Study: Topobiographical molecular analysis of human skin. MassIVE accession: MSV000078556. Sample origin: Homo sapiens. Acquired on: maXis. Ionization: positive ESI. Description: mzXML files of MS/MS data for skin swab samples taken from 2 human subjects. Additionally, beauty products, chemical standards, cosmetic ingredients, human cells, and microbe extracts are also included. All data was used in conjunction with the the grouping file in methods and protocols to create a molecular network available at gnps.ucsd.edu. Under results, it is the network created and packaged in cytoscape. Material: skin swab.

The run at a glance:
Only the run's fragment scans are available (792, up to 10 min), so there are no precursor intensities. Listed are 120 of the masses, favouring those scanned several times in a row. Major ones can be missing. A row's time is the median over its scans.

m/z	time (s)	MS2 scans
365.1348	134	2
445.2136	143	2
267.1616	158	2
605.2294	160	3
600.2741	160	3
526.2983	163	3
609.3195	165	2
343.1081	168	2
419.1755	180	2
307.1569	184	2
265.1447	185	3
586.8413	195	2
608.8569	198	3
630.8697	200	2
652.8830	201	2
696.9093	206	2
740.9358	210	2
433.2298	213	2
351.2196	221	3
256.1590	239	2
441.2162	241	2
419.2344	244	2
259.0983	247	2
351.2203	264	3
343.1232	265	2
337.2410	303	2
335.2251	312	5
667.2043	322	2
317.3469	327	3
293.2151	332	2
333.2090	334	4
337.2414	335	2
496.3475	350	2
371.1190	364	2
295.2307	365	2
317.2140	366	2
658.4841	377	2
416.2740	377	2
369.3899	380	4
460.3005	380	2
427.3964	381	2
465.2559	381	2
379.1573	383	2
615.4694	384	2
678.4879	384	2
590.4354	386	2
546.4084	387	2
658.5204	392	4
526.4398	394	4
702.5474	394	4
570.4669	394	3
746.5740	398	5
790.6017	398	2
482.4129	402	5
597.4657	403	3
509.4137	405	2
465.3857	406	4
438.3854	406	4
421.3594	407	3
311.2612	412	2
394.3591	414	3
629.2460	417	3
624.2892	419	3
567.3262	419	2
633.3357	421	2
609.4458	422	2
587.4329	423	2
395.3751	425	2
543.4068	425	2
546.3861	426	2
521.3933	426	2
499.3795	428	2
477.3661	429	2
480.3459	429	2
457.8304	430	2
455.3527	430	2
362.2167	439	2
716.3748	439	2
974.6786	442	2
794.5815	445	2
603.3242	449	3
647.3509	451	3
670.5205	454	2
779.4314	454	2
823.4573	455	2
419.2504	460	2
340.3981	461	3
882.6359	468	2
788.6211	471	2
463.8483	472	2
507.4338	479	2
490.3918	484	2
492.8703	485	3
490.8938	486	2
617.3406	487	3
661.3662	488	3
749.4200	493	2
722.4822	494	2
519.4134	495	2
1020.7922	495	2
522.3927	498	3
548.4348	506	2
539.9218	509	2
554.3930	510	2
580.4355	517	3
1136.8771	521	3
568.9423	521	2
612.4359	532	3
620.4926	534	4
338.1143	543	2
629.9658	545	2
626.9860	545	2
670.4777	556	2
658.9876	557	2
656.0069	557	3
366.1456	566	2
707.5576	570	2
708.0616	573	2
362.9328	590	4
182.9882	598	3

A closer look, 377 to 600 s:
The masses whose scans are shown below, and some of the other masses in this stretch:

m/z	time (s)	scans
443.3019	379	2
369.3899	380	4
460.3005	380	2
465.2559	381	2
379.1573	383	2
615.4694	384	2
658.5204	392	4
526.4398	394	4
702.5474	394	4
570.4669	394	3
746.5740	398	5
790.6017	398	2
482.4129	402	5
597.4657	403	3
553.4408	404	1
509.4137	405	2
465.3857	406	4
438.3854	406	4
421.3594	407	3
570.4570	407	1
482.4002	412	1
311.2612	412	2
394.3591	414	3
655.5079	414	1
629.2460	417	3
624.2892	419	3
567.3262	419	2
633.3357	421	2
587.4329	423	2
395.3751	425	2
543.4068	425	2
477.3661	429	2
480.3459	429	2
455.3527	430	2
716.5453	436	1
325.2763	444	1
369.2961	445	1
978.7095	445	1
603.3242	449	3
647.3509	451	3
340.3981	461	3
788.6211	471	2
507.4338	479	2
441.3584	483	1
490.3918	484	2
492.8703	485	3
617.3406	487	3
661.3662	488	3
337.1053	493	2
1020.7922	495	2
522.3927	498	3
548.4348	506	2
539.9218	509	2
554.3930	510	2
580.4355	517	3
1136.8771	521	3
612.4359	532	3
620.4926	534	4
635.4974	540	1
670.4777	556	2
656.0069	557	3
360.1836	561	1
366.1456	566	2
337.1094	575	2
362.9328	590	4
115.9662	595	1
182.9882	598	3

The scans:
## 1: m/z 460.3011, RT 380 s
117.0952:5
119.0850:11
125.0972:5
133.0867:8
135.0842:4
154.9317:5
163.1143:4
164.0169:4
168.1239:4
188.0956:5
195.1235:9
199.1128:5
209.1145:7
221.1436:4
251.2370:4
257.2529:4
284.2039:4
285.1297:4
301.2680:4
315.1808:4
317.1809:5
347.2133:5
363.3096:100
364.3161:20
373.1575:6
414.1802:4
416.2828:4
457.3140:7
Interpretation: Tentative composition C20H47NO8P+. This ion alone may not settle the call. Estimated probability 0.83.
Annotated peaks:
  119.0850 C9H11+
  125.0972 C8H13O+
  133.0867 C6H13O3+
  195.1235 C8H19O5+
  199.1128 C14H15O+
  209.1145 C12H17O3+
  251.2370 C17H31O+
  363.3096 C20H43O5+ (H4NO3P lost)

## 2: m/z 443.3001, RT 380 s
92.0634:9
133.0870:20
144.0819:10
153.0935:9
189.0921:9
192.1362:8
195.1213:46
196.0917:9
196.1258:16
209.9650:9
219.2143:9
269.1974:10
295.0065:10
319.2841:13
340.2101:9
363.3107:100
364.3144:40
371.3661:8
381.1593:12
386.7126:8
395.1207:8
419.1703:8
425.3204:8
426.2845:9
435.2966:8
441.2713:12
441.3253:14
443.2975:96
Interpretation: Likely formula C22H44O7 ([M+Na]+, ion C22H44NaO7+). This ion alone may not settle the call. Estimated probability 0.83.
Annotated peaks:
  133.0870 C6H13O3+
  189.0921 C12H13O2+
  195.1213 C8H19O5+
  319.2841 C18H39O4+
  363.3107 C20H43O5+ (C2HNaO2 lost)
  443.2975 precursor

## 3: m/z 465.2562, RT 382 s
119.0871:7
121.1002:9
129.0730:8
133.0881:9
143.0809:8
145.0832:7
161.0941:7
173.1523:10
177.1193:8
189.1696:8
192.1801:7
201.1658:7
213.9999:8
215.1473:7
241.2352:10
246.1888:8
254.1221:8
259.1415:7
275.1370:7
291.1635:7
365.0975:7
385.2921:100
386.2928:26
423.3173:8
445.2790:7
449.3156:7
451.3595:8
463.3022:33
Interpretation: Tentatively CCCCCCCCCCCCOCCOCCOCCOCCOP(=O)(O)O or a related isomer (C20H43O8P, [M+Na]+). This ion alone may not settle the call. Estimated probability 0.55.
Annotated peaks:
  121.1002 C9H13+
  173.1523 C10H21O2+
  259.1415 C11H25NaO3P+
  275.1370 C11H25NaO4P+
  385.2921 C20H42NaO5+ (HPO3 lost)

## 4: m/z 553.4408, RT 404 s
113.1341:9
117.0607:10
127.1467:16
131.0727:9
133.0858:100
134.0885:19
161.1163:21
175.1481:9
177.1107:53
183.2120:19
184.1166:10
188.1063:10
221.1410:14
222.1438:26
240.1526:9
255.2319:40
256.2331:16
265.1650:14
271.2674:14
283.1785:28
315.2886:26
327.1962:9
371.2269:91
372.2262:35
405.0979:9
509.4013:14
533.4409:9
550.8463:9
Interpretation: Tentative composition C28H61N2O8+. This ion alone may not settle the call. Estimated probability 0.53.
Annotated peaks:
  127.1467 C9H19+
  161.1163 C8H17O3+
  175.1481 C13H19+
  188.1063 C12H14NO+
  255.2319 C16H31O2+
  265.1650 C12H25O6+
  315.2886 C19H39O3+
  327.1962 C14H31O8+
  509.4013 C27H57O8+ (CH4N2 lost)

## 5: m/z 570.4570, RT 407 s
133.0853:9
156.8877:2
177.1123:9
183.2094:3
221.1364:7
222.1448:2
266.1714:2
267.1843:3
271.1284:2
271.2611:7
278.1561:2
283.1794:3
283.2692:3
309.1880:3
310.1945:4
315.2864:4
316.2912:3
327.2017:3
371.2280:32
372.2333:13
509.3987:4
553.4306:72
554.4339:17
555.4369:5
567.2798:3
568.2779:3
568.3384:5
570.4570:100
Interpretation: Likely formula C29H60O9 ([M+NH4]+, ion C29H64NO9+). Estimated probability 0.78. Class: Organooxygen compounds.
Annotated peaks:
  133.0853 C6H13O3+
  177.1123 C8H17O4+
  221.1364 C10H21O5+
  271.2611 C17H35O2+
  327.2017 C14H31O8+
  371.2280 C16H35O9+
  509.3987 C27H57O8+ (C2H7NO lost)
  553.4306 C29H61O9+ (NH3 lost)
  570.4570 precursor
Possible structures for C29H60O9 [M+NH4]+ (probability):
  CCCCCCCCCCCCCOCCOCCOCCOCCOCCOCCOCCOCCO (0.24)
  other (0.76)

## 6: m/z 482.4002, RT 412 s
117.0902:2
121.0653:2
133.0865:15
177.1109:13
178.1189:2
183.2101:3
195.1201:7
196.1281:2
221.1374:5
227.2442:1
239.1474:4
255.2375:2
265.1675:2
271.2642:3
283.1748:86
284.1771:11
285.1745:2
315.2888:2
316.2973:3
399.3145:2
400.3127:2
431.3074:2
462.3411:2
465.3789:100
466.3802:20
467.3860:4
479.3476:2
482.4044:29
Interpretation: Likely formula C25H52O7 ([M+NH4]+, ion C25H56NO7+). Estimated probability 0.86. Class: Organooxygen compounds.
Annotated peaks:
  195.1201 C8H19O5+
  283.1748 C12H27O7+
  465.3789 C25H53O7+ (NH3 lost)
  482.4044 precursor
Possible structures for C25H52O7 [M+NH4]+ (probability):
  CCCCCCCCCCCCCOCCOCCOCCOCCOCCOCCO (0.33)
  CC(C)CCCCCCCCCCOCCOCCOCCOCCOCCOCCO (0.15)
  other (0.52)

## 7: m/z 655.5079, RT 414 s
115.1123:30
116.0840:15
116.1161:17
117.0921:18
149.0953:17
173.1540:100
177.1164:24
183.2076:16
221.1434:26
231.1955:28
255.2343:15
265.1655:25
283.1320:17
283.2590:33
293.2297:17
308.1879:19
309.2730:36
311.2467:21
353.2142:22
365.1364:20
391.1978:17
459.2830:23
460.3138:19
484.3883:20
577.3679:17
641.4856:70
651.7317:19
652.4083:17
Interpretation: Tentative composition C36H72NaO8+. This scan alone may not settle the call. Estimated probability 0.72.
Annotated peaks:
  115.1123 C7H15O+
  117.0921 C6H13O2+
  149.0953 C10H13O+
  173.1540 C10H21O2+
  183.2076 C13H27+
  231.1955 C13H27O3+
  265.1655 C12H25O6+
  283.2590 C18H35O2+
  293.2297 C15H33O5+
  309.2730 C18H38NaO2+
  353.2142 C16H33O8+
  641.4856 C35H70NaO8+ (CH2 lost)
Possible structures for C18H36O4 [2M+Na]+ (probability):
  9,10-Dihydroxystearic acid, CCCCCCCCC(O)C(O)CCCCCCCC(=O)O (0.15)
  other (0.85)

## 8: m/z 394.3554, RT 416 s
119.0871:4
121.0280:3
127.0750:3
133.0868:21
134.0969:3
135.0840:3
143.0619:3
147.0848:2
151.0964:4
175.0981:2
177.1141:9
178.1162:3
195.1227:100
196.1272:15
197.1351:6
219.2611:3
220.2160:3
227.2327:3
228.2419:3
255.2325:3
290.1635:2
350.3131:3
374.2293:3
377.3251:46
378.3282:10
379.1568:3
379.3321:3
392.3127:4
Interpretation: Likely formula C21H44O5 ([M+NH4]+, ion C21H48NO5+). Estimated probability 0.89. Class: Organooxygen compounds.
Annotated peaks:
  151.0964 C6H15O4+
  195.1227 C8H19O5+
  377.3251 C21H45O5+ (NH3 lost)
Possible structures for C21H44O5 [M+NH4]+ (probability):
  2-[2-[2-(2-tridecoxyethoxy)ethoxy]ethoxy]ethanol, CCCCCCCCCCCCCOCCOCCOCCOCCO (0.25)
  2-[2-[2-[2-(11-methyldodecoxy)ethoxy]ethoxy]ethoxy]ethanol, CC(C)CCCCCCCCCCOCCOCCOCCOCCO (0.03)
  other (0.72)

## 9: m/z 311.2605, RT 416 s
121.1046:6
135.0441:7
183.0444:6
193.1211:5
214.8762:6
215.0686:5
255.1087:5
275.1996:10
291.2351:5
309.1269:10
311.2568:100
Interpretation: Tentative composition C19H35O3+. This scan alone may not settle the call.

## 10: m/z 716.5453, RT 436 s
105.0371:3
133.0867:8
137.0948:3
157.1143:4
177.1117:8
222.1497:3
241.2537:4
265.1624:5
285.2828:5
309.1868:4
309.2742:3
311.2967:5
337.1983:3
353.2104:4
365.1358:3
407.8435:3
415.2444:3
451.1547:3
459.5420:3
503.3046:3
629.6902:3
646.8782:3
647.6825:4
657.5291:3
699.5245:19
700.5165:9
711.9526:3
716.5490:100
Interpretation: Tentative composition C36H78NO12+. This scan alone may not settle the call. Estimated probability 0.78.
Annotated peaks:
  133.0867 C6H13O3+
  137.0948 C9H13O+
  177.1117 C8H17O4+
  222.1497 C13H20NO2+
  241.2537 C16H33O+
  265.1624 C12H25O6+
  309.2742 C20H37O2+
  337.1983 C19H29O5+
  353.2104 C23H29O3+
  503.3046 C22H47O12+
  699.5245 C36H75O12+ (NH3 lost)
  700.5165 C35H74NO12+ (CH4 lost)
  716.5490 precursor

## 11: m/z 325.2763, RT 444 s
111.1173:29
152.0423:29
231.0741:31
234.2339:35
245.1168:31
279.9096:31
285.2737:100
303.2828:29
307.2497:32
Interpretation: Tentative composition C20H37O3+. This scan alone may not settle the call.

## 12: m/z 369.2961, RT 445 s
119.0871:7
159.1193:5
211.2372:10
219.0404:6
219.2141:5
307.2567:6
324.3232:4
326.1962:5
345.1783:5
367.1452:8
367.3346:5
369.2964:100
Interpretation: Tentative composition C22H41O4+. This scan alone may not settle the call.

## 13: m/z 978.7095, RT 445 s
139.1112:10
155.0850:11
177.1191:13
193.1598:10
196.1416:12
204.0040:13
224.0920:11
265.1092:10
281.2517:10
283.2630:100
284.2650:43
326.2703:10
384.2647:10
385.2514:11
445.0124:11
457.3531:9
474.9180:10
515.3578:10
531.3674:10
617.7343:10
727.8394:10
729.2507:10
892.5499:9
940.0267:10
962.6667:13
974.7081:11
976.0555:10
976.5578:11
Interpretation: Tentatively the lipid PI 43:2 (C52H97O13P, [M+NH4]+). This scan alone may not settle the call. Estimated probability 0.68.
Annotated peaks:
  139.1112 C9H15O+
  155.0850 C12H11+
  193.1598 C13H21O+
  204.0040 C6H7NO5P+
  224.0920 C11H14NO4+
  283.2630 C18H35O2+
  962.6667 C51H97NO13P+ (CH4 lost)

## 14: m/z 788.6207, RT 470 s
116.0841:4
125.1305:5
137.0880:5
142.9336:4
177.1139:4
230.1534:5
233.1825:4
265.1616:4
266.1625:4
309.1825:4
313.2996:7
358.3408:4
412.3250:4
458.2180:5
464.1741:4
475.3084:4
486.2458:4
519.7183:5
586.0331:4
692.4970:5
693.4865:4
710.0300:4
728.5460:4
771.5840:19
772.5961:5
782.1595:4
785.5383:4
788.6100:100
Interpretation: Tentatively the lipid PC 36:1 (C44H86NO8P, [M+H]+). This scan alone may not settle the call. Estimated probability 0.64.
Annotated peaks:
  125.1305 C9H17+
  230.1534 C15H20NO+
  728.5460 C41H79NO7P+ (C3H8O lost)
  771.5840 C44H84O8P+ (NH3 lost)
  788.6100 precursor

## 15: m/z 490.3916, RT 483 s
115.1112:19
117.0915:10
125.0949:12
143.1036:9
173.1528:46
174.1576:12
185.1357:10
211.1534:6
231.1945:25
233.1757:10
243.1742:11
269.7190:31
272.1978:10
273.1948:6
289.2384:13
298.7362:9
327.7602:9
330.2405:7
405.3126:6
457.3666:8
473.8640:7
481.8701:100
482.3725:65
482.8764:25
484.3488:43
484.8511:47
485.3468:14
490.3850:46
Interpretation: Tentative composition C30H52NO4+. This scan alone may not settle the call. Some main peaks are unassigned, so the spectrum may be mixed.

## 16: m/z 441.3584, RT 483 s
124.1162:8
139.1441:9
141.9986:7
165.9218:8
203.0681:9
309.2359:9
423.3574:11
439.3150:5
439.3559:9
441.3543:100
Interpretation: Tentative composition C24H50NaO5+. This ion alone may not settle the call.

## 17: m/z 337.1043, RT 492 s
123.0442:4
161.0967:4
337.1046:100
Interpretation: [M+Na]+ of C18H18O5, probably Diethylene glycol dibenzoate, O=C(OCCOCCOC(=O)c1ccccc1)c1ccccc1. Estimated probability 0.89. Class: Benzene and substituted derivatives. This ion alone may not settle the call.
Annotated peaks:
  123.0442 C7H7O2+
  161.0967 C11H13O+
  337.1046 precursor

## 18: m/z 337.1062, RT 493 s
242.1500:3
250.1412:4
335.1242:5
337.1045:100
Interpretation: Tentative composition C20H17O5+. Possibly formed in the source.

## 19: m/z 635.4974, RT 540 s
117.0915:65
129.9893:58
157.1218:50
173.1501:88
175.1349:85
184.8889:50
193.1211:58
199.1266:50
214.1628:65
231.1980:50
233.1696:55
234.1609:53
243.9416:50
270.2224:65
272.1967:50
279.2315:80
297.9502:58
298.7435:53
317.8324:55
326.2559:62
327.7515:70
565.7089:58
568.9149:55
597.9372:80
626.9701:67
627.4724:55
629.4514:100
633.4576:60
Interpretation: Tentative composition C37H67N2O6+. This ion alone may not settle the call.

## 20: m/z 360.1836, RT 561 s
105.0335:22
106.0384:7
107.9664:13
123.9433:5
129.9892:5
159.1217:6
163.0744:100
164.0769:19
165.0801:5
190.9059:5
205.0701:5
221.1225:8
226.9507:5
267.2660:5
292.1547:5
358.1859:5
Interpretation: Tentatively Di(propylene glycol) dibenzoate, CC(COCC(C)OC(=O)c1ccccc1)OC(=O)c1ccccc1 or a related isomer (C20H22O5, [M+NH4]+). This scan alone may not settle the call. Estimated probability 0.58.
Annotated peaks:
  105.0335 C7H5O+
  163.0744 C10H11O2+
  292.1547 C16H22NO4+ (C4H4O lost)
Possible structures for C20H22O5 [M+NH4]+ (probability):
  Di(propylene glycol) dibenzoate, CC(COCC(C)OC(=O)c1ccccc1)OC(=O)c1ccccc1 (0.25)
  2-(2-benzoyloxypropoxy)propyl benzoate, CC(COC(=O)c1ccccc1)OCC(C)OC(=O)c1ccccc1 (0.10)
  3-(3-benzoyloxypropoxy)propyl benzoate, O=C(OCCCOCCCOC(=O)c1ccccc1)c1ccccc1 (0.07)
  2-(1-benzoyloxypropan-2-yloxy)propyl benzoate, CC(COC(=O)c1ccccc1)OC(C)COC(=O)c1ccccc1 (0.06)
  other (0.52)

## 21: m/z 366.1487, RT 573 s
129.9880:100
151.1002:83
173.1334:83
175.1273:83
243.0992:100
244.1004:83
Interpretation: Tentative composition C16H25NNaO7+. This ion alone may not settle the call. Estimated probability 0.70.
Annotated peaks:
  173.1334 C13H17+

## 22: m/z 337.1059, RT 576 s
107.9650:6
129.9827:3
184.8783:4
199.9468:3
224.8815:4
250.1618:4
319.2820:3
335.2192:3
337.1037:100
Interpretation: Tentative composition C18H18NaO5+. This ion alone may not settle the call.

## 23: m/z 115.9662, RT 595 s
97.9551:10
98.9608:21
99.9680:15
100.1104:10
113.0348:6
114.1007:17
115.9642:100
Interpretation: Likely inorganic or metal-containing ion. Estimated probability 0.80.

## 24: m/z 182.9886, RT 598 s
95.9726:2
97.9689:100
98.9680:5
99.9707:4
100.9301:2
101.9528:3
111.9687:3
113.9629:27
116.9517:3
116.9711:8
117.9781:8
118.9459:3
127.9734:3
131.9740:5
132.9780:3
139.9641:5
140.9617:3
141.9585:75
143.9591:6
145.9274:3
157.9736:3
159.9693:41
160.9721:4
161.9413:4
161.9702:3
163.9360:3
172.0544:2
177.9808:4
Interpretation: Likely inorganic or metal-containing ion. Estimated probability 0.80.

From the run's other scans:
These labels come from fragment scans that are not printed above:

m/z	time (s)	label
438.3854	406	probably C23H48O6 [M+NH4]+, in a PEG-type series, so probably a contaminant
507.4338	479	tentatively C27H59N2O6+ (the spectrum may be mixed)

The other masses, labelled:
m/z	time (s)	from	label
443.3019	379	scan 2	probably C22H44O7 [M+Na]+
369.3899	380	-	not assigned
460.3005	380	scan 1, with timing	probably [M+NH4]+ of the molecule that gives 465.2559 (tentatively CCCCCCCCCCCCOCCOCCOCCOCCOP(=O)(O)O or an isomer), usually a lab contaminant
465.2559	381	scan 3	tentatively CCCCCCCCCCCCOCCOCCOCCOCCOP(=O)(O)O or an isomer, C20H43O8P [M+Na]+, usually a lab contaminant
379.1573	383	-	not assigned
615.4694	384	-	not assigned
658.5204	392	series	likely a PEG-type polymer or detergent, in a series 44.026 Da apart in neutral mass
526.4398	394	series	likely a PEG-type polymer or detergent, in a series 44.026 Da apart in neutral mass
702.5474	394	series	likely a PEG-type polymer or detergent, in a series 44.026 Da apart in neutral mass
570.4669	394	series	likely a PEG-type polymer or detergent, in a series 44.026 Da apart in neutral mass
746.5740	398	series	likely a PEG-type polymer or detergent, in a series 44.026 Da apart in neutral mass
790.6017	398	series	likely a PEG-type polymer or detergent, in a series 44.026 Da apart in neutral mass
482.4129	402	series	likely a PEG-type polymer or detergent, in a series 44.026 Da apart in neutral mass
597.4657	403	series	likely a PEG-type polymer or detergent, in a series 44.026 Da apart in neutral mass
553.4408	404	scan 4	tentatively C28H61N2O8+
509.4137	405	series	likely a PEG-type polymer or detergent, in a series 44.026 Da apart in neutral mass
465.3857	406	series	likely a PEG-type polymer or detergent, in a series 44.026 Da apart in neutral mass
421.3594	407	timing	probably [M+H]+ of the molecule that gives 438.3854 (C23H48O6), in a PEG-type series, so probably a contaminant
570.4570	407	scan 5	probably C29H60O9 [M+NH4]+
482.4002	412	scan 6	probably C25H52O7 [M+NH4]+
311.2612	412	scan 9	tentatively C19H35O3+
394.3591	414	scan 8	probably C21H44O5 [M+NH4]+, in a PEG-type series, so probably a contaminant
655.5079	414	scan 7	tentatively C36H72NaO8+
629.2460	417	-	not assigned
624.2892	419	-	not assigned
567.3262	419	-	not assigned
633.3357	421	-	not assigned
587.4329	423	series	likely a PEG-type polymer or detergent, in a series 44.026 Da apart in neutral mass
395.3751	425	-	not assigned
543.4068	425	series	likely a PEG-type polymer or detergent, in a series 44.026 Da apart in neutral mass
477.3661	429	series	likely a PEG-type polymer or detergent, in a series 44.026 Da apart in neutral mass
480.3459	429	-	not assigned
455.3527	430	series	likely a PEG-type polymer or detergent, in a series 44.026 Da apart in neutral mass
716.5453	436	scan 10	tentatively C36H78NO12+
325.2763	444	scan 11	tentatively C20H37O3+
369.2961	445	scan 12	tentatively C22H41O4+
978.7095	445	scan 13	tentatively PI 43:2, C52H97O13P [M+NH4]+
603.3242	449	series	likely a PEG-type polymer or detergent, in a series 44.026 Da apart in neutral mass
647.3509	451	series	likely a PEG-type polymer or detergent, in a series 44.026 Da apart in neutral mass
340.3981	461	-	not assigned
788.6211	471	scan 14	tentatively PC 36:1, C44H86NO8P [M+H]+
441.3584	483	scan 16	tentatively C24H50NaO5+
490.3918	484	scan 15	tentatively C30H52NO4+ (the spectrum may be mixed)
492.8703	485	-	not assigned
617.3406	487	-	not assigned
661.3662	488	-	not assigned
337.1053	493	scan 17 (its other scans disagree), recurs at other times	likely Diethylene glycol dibenzoate, C18H18O5 [M+Na]+, usually a lab contaminant (perhaps background, or a peak's tail)
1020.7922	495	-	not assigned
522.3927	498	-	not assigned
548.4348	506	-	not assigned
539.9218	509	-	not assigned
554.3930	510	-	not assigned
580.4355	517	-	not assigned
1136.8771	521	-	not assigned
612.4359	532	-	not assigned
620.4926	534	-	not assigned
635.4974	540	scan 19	tentatively C37H67N2O6+
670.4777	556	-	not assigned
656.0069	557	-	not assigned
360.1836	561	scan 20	tentatively Di(propylene glycol) dibenzoate or an isomer, C20H22O5 [M+NH4]+, usually a lab contaminant
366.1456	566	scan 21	tentatively C16H25NNaO7+
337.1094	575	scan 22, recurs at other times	tentatively C18H18NaO5+ (perhaps background, or a peak's tail)
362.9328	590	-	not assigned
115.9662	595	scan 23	probably an inorganic or metal-containing ion
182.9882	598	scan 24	probably an inorganic or metal-containing ion

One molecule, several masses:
- At 381 s, 2 masses probably come from one molecule, tentatively CCCCCCCCCCCCOCCOCCOCCOCCOP(=O)(O)O or an isomer (C20H43O8P), usually a lab contaminant: 465.2559 [M+Na]+ and 460.3005 [M+NH4]+.
- At 406 s, 2 masses probably come from one molecule, C23H48O6, in a PEG-type series, so probably a contaminant: 438.3854 [M+NH4]+ and 421.3594 [M+H]+.